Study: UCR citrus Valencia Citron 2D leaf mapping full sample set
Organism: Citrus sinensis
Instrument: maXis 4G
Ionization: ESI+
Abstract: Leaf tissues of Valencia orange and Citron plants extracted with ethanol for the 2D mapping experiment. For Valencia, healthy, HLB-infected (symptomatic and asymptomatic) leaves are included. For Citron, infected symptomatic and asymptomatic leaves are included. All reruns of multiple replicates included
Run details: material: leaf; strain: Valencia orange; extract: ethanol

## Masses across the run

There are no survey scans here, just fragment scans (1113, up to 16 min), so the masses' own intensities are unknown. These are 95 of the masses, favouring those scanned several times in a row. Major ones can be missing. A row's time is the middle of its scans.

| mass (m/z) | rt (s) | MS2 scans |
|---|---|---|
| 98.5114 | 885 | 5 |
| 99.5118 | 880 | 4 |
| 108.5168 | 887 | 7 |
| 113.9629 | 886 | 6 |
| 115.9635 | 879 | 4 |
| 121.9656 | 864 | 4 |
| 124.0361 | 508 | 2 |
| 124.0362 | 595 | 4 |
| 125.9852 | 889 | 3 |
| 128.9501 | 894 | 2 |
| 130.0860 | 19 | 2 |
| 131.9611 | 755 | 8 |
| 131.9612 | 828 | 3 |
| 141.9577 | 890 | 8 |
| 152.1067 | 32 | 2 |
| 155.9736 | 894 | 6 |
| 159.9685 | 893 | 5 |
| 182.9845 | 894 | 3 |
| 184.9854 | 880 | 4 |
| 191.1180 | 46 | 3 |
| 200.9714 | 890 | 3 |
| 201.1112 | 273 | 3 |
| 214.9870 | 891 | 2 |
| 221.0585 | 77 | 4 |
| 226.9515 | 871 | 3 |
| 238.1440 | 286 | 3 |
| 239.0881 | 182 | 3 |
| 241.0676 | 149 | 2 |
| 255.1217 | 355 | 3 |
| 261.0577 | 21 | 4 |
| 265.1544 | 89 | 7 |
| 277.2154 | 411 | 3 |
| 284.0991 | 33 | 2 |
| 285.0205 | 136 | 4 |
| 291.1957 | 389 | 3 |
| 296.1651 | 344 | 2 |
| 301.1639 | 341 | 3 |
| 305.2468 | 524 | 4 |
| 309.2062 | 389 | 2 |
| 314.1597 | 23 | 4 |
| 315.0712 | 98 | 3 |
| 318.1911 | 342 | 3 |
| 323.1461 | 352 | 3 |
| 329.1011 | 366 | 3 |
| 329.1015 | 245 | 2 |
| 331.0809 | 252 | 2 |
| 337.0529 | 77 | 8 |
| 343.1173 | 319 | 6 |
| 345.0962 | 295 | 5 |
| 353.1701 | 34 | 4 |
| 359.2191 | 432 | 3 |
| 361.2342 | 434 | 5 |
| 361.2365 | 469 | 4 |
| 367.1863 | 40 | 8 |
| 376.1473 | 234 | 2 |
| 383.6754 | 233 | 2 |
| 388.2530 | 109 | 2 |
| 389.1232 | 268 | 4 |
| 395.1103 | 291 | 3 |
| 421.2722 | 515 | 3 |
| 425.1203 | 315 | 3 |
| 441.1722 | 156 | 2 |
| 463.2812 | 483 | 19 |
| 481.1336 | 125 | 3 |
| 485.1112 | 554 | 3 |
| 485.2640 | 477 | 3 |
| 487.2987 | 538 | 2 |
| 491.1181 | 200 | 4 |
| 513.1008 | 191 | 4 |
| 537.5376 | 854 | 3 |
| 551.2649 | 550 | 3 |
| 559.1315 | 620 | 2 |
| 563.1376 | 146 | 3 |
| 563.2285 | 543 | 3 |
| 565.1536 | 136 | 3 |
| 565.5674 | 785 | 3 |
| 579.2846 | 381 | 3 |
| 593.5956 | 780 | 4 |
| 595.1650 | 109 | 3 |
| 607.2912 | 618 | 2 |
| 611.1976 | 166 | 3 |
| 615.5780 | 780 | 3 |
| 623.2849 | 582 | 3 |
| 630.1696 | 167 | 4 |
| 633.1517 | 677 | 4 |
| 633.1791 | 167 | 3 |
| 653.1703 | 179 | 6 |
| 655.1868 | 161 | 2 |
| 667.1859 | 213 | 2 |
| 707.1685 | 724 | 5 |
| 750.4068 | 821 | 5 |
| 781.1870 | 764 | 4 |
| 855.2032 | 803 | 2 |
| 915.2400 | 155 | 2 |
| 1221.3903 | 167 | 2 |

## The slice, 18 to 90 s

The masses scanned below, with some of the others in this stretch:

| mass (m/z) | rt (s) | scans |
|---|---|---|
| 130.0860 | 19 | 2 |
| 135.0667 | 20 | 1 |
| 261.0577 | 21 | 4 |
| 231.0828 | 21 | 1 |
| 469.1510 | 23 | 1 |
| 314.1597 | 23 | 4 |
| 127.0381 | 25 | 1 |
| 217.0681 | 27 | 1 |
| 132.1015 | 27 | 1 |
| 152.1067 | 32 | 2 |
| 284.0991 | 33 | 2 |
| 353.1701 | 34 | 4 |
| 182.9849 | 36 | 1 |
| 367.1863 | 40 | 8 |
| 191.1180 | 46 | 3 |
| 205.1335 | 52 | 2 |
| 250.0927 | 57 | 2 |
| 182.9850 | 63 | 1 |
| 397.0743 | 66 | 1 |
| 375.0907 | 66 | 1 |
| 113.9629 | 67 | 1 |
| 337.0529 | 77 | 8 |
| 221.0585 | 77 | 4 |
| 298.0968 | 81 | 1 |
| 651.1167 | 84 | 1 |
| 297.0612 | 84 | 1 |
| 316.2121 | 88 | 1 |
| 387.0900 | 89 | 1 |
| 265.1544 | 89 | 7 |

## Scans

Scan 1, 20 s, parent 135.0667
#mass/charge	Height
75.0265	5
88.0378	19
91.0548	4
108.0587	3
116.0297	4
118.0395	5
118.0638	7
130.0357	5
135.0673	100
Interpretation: Mass differences fit NH3 to 118.0395. No formula scored well. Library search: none.

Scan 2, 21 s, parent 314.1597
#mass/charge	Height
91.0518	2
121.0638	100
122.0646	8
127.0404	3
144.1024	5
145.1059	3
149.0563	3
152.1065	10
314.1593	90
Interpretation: Composition C15H24NO6+; not identified further. Confidence 0.99.
Peak formulas, by exact mass:
121.0638 C8H9O+
144.1024 C7H14NO2+
152.1065 C9H14NO+
314.1593 precursor

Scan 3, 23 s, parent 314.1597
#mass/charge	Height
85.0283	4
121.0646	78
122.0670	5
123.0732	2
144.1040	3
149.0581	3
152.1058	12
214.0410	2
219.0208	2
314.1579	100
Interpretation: Likely formula C15H23NO6 ([M+H]+, ion C15H24NO6+). This scan alone may not settle the call. Confidence 0.89.
Possible structures for C15H23NO6 [M+H]+ (probability):
CNCCc1ccc(OC2OC(CO)C(O)C(O)C2O)cc1 (in silico) 0.17
none of these 0.83
Peak formulas, by exact mass:
85.0283 C4H5O2+
121.0646 C8H9O+
149.0581 C9H9O2+
152.1058 C9H14NO+
314.1579 precursor

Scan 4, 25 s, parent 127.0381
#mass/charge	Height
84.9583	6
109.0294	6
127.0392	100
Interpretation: Best ion formula, uncertain: C6H7O3+. Confidence 0.82.
Peak formulas, by exact mass:
109.0294 C6H5O2+
127.0392 precursor

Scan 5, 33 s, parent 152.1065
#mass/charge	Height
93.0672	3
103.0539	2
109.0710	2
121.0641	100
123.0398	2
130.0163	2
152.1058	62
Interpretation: Composition C9H14NO+; not identified further. Confidence 1.00.
Peak formulas, by exact mass:
121.0641 C8H9O+
152.1058 precursor

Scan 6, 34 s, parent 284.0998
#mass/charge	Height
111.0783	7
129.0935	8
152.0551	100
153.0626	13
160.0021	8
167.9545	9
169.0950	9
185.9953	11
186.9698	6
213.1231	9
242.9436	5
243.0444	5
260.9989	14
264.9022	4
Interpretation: Composition C10H14N5O5+; not identified further. This scan alone may not settle the call. Confidence 0.97.

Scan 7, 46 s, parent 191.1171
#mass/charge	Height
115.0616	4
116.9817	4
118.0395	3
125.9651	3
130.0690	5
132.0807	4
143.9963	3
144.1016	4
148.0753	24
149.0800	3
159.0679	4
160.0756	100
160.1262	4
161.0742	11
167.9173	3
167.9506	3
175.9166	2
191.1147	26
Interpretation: Mass differences fit CH5N to 160.0756. Tentative formulas, best first: C11H15N2O+ 0.36. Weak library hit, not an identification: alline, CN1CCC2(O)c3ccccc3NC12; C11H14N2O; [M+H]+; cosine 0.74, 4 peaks.

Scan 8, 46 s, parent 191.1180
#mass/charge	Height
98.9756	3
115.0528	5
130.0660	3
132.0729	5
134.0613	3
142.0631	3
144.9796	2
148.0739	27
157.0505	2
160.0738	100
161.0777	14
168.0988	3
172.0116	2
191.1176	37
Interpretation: Tentative formulas, best first: C11H15N2O+ 0.47. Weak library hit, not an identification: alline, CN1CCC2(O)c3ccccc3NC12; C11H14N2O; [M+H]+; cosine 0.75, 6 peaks.

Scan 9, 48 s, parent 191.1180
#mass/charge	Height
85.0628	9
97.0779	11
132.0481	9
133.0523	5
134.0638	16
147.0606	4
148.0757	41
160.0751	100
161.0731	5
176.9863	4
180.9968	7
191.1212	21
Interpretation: Mass differences fit CH5N to 160.0751. Tentative formulas, best first: C11H15N2O+ 0.54. The first would be C11H14N2O as [M+H]+. If C11H15N2O+: fragments: 160.0751 C10H10NO+, 148.0757 C9H10NO+. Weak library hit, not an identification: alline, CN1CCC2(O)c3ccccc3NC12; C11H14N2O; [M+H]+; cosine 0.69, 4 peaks.

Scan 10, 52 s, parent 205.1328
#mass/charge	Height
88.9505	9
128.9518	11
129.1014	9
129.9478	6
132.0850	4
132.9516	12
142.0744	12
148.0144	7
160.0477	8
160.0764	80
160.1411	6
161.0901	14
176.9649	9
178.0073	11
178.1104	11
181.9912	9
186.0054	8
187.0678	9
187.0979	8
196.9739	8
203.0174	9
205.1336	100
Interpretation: Best ion formula, uncertain: C12H17N2O+. This scan alone may not settle the call.

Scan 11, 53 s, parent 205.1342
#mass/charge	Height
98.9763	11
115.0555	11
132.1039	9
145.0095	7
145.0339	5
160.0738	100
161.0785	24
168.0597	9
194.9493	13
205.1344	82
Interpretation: Best ion formula, uncertain: C12H17N2O+. This scan alone may not settle the call. Much of the strong signal is not assigned to this ion.

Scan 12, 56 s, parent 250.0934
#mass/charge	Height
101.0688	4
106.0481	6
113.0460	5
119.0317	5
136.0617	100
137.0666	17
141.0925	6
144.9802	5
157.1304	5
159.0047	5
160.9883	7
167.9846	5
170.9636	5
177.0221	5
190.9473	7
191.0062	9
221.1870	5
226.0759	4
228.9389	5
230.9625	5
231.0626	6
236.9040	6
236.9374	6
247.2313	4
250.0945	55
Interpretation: No formula scored well. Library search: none.

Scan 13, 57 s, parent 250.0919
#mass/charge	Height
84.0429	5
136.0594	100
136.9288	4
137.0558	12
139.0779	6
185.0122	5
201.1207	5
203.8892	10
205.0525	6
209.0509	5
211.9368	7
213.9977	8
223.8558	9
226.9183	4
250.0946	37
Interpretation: Tentative formulas, best first: C9H16NO7+ 0.09. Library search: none.

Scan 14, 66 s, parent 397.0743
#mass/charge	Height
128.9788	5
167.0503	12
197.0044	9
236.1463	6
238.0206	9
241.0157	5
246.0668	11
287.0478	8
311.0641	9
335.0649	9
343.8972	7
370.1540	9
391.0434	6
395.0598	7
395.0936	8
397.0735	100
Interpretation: Best ion formula, uncertain: C15H18NaO11+. Another ion of the same compound would help confirm this.

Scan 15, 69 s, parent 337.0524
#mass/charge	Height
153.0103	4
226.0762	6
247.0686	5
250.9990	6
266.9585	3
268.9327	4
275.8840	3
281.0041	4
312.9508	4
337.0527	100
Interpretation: Best ion formula, uncertain: C16H15Cl2N2O2+. This scan alone may not settle the call.

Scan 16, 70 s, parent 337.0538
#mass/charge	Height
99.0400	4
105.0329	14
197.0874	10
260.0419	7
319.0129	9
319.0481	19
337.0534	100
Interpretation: Composition C13H14NaO9+; not identified further. Another ion of the same compound would help confirm this.

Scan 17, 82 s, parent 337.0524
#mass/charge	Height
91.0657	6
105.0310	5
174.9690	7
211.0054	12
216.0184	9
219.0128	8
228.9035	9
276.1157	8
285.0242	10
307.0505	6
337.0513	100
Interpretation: Best ion formula, uncertain: C16H15Cl2N2O2+. This scan alone may not settle the call.

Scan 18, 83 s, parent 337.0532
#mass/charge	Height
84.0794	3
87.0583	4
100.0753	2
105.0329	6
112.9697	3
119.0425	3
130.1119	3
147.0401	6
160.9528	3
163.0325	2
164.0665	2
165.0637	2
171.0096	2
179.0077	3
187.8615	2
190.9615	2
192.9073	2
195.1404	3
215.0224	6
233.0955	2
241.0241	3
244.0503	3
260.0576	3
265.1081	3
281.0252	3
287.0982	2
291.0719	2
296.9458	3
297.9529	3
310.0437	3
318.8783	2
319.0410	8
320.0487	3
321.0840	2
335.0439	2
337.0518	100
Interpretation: Best ion formula, uncertain: C16H15Cl2N2O2+. This scan alone may not settle the call.

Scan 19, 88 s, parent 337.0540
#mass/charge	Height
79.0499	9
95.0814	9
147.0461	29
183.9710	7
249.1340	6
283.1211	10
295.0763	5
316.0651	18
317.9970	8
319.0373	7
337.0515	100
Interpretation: Composition C13H14NaO9+; not identified further. Another ion of the same compound would help confirm this.

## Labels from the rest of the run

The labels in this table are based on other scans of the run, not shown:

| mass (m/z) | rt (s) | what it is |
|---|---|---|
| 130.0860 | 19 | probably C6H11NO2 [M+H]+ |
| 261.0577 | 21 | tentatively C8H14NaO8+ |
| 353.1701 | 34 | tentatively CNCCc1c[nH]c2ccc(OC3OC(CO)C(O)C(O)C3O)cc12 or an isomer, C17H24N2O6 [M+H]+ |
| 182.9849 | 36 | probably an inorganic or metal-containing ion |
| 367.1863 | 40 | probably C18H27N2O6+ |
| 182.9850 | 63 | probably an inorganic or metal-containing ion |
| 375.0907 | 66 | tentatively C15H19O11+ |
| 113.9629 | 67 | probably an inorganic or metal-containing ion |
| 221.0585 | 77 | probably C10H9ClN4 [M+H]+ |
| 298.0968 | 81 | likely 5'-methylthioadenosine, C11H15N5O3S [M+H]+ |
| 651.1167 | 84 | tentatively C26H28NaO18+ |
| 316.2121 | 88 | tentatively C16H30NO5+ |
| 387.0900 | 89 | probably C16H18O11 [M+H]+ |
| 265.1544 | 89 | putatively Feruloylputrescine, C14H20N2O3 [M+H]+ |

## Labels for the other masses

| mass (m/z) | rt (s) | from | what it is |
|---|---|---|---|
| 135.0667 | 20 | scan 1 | unlabelled |
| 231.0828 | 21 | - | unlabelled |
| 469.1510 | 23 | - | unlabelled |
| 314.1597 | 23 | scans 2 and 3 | probably C15H23NO6 [M+H]+ |
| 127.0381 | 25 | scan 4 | tentatively C6H7O3+ |
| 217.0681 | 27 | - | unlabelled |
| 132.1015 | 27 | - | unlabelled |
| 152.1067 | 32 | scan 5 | C9H14NO+ |
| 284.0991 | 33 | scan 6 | probably C10H14N5O5+ |
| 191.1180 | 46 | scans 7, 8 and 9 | unlabelled |
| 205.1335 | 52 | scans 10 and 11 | tentatively C12H17N2O+ |
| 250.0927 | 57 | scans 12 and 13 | unlabelled |
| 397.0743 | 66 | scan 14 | tentatively C15H18NaO11+ |
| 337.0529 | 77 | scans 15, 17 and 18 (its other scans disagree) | tentatively C16H15Cl2N2O2+ |
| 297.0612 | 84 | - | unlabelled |